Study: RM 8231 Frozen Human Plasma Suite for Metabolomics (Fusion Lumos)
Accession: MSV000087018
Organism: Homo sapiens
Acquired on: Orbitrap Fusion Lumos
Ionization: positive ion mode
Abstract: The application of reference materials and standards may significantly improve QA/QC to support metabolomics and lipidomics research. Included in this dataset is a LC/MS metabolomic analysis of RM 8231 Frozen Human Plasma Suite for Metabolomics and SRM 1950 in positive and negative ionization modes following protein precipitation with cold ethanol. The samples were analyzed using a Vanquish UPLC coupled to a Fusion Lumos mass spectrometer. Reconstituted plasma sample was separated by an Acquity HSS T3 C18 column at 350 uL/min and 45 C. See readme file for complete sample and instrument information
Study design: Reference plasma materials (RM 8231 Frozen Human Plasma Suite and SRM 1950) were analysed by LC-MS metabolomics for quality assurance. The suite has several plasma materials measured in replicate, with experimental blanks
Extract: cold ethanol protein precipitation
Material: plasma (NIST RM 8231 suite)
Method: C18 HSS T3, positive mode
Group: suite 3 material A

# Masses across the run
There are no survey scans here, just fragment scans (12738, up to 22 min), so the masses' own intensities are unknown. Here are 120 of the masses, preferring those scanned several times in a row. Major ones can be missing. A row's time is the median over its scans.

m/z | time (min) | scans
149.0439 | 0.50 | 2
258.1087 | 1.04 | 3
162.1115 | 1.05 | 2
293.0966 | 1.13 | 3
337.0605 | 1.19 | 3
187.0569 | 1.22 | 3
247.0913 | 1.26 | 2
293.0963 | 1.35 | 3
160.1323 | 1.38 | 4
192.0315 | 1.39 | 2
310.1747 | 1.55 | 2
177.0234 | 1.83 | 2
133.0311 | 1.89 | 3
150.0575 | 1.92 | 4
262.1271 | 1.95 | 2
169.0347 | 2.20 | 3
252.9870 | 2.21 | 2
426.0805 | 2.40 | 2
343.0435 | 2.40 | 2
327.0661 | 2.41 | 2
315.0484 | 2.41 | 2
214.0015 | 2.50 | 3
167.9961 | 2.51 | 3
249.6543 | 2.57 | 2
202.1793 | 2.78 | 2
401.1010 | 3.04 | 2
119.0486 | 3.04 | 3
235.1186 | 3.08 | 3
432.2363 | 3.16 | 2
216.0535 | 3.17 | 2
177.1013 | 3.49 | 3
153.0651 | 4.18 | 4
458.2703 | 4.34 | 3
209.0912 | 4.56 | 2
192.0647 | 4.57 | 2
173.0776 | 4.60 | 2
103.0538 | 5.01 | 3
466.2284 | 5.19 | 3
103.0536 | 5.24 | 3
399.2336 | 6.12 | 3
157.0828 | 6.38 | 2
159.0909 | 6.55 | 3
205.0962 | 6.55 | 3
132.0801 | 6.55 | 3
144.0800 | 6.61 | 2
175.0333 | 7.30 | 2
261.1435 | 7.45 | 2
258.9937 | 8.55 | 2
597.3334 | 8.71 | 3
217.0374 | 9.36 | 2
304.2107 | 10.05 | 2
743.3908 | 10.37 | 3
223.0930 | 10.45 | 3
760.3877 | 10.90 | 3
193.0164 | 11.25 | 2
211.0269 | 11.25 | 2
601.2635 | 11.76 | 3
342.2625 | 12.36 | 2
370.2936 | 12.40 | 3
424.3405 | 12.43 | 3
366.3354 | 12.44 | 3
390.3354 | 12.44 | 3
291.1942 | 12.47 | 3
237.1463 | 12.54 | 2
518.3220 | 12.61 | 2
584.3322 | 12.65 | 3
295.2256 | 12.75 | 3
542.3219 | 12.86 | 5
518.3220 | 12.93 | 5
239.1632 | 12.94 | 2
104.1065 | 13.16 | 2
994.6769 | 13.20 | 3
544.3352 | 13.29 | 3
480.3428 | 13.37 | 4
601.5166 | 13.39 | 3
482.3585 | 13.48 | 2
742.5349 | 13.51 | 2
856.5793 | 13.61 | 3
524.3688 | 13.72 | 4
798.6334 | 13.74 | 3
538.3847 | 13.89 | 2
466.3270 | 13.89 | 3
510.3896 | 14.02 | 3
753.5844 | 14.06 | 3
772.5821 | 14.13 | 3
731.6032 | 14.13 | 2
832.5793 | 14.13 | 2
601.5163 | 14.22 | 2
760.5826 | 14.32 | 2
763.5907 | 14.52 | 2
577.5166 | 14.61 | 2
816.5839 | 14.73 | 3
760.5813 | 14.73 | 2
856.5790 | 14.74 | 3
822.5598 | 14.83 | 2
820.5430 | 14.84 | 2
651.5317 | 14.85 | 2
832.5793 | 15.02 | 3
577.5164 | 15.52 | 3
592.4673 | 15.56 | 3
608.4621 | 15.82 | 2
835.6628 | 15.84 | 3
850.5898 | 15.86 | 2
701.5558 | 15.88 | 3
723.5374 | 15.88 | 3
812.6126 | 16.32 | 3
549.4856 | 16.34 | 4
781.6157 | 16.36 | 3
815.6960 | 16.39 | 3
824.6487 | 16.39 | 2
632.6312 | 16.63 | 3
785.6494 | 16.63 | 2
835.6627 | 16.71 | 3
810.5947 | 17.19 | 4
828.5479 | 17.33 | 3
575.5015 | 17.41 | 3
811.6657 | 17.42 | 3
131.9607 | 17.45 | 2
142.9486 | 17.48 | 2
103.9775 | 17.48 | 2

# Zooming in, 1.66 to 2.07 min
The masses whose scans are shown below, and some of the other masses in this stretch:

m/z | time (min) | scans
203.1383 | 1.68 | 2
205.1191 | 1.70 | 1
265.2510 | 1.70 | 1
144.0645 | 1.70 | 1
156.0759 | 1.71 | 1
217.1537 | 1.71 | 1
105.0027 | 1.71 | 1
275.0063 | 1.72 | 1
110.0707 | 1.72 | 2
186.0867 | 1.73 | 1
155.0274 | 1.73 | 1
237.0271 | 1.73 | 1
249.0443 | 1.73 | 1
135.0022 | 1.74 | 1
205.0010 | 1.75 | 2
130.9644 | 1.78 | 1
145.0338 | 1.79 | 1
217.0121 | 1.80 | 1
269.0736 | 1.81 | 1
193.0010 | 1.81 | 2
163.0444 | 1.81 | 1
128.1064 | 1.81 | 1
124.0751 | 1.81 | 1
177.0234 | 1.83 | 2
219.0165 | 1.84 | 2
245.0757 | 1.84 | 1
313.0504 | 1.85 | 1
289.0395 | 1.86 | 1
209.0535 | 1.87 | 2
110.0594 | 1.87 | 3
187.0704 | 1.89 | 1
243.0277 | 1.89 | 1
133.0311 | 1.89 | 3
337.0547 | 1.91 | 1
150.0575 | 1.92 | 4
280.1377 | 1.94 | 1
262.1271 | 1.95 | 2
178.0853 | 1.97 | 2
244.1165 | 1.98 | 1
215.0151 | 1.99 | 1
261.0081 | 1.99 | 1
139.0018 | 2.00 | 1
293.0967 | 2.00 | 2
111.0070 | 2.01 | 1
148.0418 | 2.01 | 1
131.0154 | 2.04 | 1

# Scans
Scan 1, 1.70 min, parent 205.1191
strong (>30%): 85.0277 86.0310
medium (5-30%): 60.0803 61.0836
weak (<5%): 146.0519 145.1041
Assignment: Small ions: 85.0277 C4H5O2+, 60.0803 C3H10N+. Formula: undetermined. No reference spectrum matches.

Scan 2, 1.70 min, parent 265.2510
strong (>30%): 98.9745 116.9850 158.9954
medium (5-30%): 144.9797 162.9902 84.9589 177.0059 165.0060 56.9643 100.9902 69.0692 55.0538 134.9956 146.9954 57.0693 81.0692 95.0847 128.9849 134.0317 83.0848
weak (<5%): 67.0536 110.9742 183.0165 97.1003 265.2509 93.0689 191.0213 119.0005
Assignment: Ion formula C18H33O+; adduct and structure open. Some main peaks are unassigned, so the spectrum may be mixed.

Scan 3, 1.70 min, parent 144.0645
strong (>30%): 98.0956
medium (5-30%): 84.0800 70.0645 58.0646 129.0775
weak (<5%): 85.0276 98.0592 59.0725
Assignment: Likely formula C6H9NO3 ([M+H]+, ion C6H10NO3+). Some main peaks are unassigned, so the spectrum may be mixed.

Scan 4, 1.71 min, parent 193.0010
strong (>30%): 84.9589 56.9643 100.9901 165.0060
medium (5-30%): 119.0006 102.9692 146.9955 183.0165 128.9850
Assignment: Likely calcium adduct ion: CaC4H9O6+. Estimated probability 0.77.

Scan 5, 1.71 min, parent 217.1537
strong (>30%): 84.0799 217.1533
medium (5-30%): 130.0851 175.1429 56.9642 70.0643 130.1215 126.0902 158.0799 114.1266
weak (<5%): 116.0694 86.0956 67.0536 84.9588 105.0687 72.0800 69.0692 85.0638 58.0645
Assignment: [M+H]+ of C10H20N2O3; best candidate, uncertain: N2-acetyl,N6,N6-dimethyllysine, CC(=O)NC(CCCCN(C)C)C(=O)O. Estimated probability 0.67.
Chance of each structure for C10H20N2O3 [M+H]+:
- N2-acetyl,N6,N6-dimethyllysine, CC(=O)NC(CCCCN(C)C)C(=O)O 67%
- not listed 33%
Fragment ions:
- m/z 217.1533 precursor
- m/z 175.1429 C8H19N2O2+
- m/z 158.0799 C7H12NO3+
- m/z 130.1215 C7H16NO+
- m/z 130.0851 C6H12NO2+
- m/z 126.0902 C7H12NO+
- m/z 116.0694 C5H10NO2+
- m/z 114.1266 C7H16N+
- m/z 86.0956 C5H12N+
- m/z 84.0799 C5H10N+
- m/z 70.0643 C4H8N+

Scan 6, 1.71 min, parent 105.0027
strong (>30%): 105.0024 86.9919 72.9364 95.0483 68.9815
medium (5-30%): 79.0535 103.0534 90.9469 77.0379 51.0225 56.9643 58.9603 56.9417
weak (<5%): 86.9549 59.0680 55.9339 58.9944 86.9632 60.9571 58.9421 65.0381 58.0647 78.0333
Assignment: Precursor loses H2O to 86.9919, 2 H2O to 68.9815, C2H6O to 58.9603. Formula: undetermined. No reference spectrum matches.

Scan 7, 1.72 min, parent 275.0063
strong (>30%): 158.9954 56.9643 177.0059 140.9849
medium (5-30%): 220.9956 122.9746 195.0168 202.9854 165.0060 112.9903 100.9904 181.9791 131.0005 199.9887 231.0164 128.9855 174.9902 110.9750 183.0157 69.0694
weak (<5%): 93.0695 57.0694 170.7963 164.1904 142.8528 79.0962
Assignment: Likely calcium adduct ion: CaC8H11O8+. Estimated probability 0.64.

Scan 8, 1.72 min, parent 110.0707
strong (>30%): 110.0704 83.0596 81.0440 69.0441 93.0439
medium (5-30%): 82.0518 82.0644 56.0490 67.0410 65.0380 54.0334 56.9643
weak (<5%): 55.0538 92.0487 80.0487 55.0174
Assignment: Ion formula C5H8N3+; adduct and structure open. Possibly formed in the source. Estimated probability 1.00.
Fragment ions:
- m/z 110.0704 precursor
- m/z 93.0439 C5H5N2+
- m/z 83.0596 C4H7N2+
- m/z 81.0440 C4H5N2+
- m/z 69.0441 C3H5N2+
- m/z 56.0490 C3H6N+
- m/z 55.0538 C4H7+
- m/z 54.0334 C3H4N+

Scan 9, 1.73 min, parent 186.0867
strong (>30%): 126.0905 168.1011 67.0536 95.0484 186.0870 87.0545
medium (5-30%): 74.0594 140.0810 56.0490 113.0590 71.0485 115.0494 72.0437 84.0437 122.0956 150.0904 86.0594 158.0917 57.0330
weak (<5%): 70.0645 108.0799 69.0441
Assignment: Ion formula probably C7H12N3O3+. Another ion of the same compound would help confirm this.

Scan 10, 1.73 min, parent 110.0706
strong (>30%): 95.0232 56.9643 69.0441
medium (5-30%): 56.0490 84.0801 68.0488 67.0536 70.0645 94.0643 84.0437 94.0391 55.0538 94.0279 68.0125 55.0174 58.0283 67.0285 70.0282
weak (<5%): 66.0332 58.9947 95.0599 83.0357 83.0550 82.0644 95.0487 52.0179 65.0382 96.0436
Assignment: Ion formula probably C5H8N3+. Possibly formed in the source. Some main peaks are unassigned, so the spectrum may be mixed.

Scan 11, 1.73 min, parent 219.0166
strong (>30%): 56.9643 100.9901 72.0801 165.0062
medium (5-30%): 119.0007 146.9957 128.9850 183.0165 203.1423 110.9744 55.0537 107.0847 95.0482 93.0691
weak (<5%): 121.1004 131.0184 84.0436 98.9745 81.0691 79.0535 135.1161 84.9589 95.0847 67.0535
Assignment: Precursor loses C6H10O5 to 56.9643. Small ions: 55.0537 C4H7+. Formula: undetermined. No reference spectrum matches.

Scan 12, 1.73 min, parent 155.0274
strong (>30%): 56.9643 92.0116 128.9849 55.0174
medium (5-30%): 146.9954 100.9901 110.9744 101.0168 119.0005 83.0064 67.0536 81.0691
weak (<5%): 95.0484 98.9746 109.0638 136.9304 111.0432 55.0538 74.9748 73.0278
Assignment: Small ions: 67.0536 C5H7+, 55.0174 C3H3O+. Formula: undetermined. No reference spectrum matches.

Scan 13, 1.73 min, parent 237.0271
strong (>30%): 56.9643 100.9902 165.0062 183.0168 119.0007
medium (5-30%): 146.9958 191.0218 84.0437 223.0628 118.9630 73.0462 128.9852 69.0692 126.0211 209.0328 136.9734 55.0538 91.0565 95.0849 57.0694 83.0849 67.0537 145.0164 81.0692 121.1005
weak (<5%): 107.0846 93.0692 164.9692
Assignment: Precursor loses CH2O2 to 191.0218, C6H12O6 to 56.9643. Small ions: 84.0437 C4H6NO+, 57.0694 C4H9+, 55.0538 C4H7+. Formula: undetermined. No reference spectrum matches.

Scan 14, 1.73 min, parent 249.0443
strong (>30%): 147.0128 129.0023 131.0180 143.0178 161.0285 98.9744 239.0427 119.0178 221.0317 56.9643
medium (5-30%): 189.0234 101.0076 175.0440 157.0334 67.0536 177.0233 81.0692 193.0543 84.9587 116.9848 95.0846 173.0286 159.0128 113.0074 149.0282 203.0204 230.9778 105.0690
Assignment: Precursor loses C2H4O2 to 189.0234, C2H2O3 to 175.0440. Formula: undetermined. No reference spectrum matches.

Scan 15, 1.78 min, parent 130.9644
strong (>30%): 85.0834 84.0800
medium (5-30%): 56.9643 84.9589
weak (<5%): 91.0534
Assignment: Precursor loses C2H2O3 to 56.9643. Formula: undetermined. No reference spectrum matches.

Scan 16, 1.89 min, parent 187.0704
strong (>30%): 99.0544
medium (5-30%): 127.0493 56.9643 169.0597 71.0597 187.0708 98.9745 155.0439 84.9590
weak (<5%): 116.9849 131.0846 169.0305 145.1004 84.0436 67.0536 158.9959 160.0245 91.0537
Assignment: Likely formula C7H10N2O4 ([M+H]+, ion C7H11N2O4+). Estimated probability 0.79.
Chance of each structure for C7H10N2O4 [M+H]+:
- aspartyl-alanyl-diketopiperazine, CC1NC(=O)C(CC(=O)O)NC1=O 6%
- 2-[(2S)-1-methyl-3,6-dioxopiperazin-2-yl]acetic acid, CN1C(=O)CNC(=O)C1CC(=O)O 5%
- not listed 89%
Fragment ions:
- m/z 187.0708 precursor
- m/z 169.0597 C7H9N2O3+
- m/z 155.0439 C6H7N2O3+
- m/z 127.0493 C5H7N2O2+
- m/z 99.0544 C4H7N2O+
- m/z 84.0436 C4H6NO+
- m/z 71.0597 C3H7N2+

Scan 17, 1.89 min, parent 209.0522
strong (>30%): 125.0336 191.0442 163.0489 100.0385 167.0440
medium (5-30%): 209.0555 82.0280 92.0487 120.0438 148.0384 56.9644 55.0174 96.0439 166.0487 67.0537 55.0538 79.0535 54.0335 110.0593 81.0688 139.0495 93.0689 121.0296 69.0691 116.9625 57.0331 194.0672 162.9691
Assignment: Likely formula C7H10N2O4 ([M+Na]+, ion C7H10N2NaO4+). Another ion of the same compound would help confirm this. Estimated probability 0.75.
Fragment ions:
- m/z 167.0440 C7H7N2O3+
- m/z 139.0495 C6H7N2O2+
- m/z 125.0336 C5H5N2O2+
- m/z 120.0438 C7H6NO+
- m/z 110.0593 C6H8NO+
- m/z 100.0385 C4H6NO2+
- m/z 96.0439 C5H6NO+
- m/z 93.0689 C7H9+
- m/z 92.0487 C6H6N+
- m/z 82.0280 C4H4NO+
- m/z 81.0688 C6H9+
- m/z 79.0535 C6H7+
- m/z 69.0691 C5H9+
- m/z 67.0537 C5H7+
- m/z 57.0331 C3H5O+
- m/z 55.0538 C4H7+
- m/z 55.0174 C3H3O+
- m/z 54.0335 C3H4N+

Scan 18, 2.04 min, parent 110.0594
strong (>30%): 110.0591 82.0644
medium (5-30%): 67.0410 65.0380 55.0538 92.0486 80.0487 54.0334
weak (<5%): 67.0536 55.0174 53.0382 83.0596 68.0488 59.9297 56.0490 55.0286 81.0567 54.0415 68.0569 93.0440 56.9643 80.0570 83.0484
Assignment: Ion formula C6H8NO+; adduct and structure open. Possibly formed in the source. Estimated probability 1.00.
Fragment ions:
- m/z 110.0591 precursor
- m/z 92.0486 C6H6N+
- m/z 83.0484 C5H7O+
- m/z 82.0644 C5H8N+
- m/z 80.0487 C5H6N+
- m/z 68.0488 C4H6N+
- m/z 67.0536 C5H7+
- m/z 65.0380 C5H5+
- m/z 56.0490 C3H6N+
- m/z 55.0538 C4H7+
- m/z 55.0174 C3H3O+
- m/z 54.0334 C3H4N+
- m/z 53.0382 C4H5+

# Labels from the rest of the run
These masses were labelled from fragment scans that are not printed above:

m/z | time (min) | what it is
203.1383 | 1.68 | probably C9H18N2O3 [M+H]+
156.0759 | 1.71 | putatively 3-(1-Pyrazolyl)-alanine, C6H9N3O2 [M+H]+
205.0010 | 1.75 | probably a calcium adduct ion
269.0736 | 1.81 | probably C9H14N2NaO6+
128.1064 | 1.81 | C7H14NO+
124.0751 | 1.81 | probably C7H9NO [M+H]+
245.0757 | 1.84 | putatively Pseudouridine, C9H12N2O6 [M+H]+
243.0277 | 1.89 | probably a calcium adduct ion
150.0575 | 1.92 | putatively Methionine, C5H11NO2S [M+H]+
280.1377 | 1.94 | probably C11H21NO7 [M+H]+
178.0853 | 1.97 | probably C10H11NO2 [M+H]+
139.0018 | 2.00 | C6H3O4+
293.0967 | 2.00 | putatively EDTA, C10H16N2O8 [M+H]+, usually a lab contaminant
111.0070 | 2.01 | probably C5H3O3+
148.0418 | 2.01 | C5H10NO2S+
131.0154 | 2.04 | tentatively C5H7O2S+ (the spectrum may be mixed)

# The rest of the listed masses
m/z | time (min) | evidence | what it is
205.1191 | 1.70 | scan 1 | unknown
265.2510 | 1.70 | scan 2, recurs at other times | probably C18H33O+ (the spectrum may be mixed) (perhaps background, or a peak's tail)
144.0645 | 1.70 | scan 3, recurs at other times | probably C6H9NO3 [M+H]+ (the spectrum may be mixed) (perhaps background, or a peak's tail)
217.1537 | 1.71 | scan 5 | tentatively N2-acetyl,N6,N6-dimethyllysine, C10H20N2O3 [M+H]+
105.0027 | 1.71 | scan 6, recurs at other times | unknown (perhaps background, or a peak's tail)
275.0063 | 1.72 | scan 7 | probably a calcium adduct ion
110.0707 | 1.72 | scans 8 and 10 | C5H8N3+
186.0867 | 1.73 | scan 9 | tentatively C7H12N3O3+
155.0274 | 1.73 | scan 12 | unknown
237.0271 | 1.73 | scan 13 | unknown
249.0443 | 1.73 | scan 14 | unknown
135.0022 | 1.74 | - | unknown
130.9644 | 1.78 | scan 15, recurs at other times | unknown (perhaps background, or a peak's tail)
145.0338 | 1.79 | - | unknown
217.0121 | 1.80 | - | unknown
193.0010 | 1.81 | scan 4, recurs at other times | probably a calcium adduct ion (perhaps background, or a peak's tail)
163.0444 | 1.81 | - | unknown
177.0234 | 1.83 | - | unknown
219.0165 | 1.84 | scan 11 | unknown
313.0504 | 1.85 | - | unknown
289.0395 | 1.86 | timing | probably [M+2Na-H]+ of the molecule that gives 245.0757 (putatively Pseudouridine)
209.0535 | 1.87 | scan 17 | probably C7H10N2O4 [M+Na]+
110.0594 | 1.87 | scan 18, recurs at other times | C6H8NO+ (perhaps background, or a peak's tail)
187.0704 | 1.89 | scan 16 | probably C7H10N2O4 [M+H]+
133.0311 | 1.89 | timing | probably [M+H-NH3]+ of the molecule that gives 150.0575 (putatively Methionine)
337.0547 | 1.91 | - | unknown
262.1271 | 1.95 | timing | probably [M+H-H2O]+ of the molecule that gives 280.1377 (C11H21NO7)
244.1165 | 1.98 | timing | probably [M+H-2H2O]+ of the molecule that gives 280.1377 (C11H21NO7)
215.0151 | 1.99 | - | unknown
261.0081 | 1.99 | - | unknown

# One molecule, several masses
- At 1.84 min, 2 masses probably come from one molecule, putatively Pseudouridine (C9H12N2O6): 245.0757 [M+H]+ and 289.0395 [M+2Na-H]+.
- At 1.92 min, 2 masses probably come from one molecule, putatively Methionine (C5H11NO2S): 150.0575 [M+H]+ and 133.0311 [M+H-NH3]+.
- At 1.94 min, 3 masses probably come from one molecule, C11H21NO7: 280.1377 [M+H]+, 262.1271 [M+H-H2O]+ and 244.1165 [M+H-2H2O]+.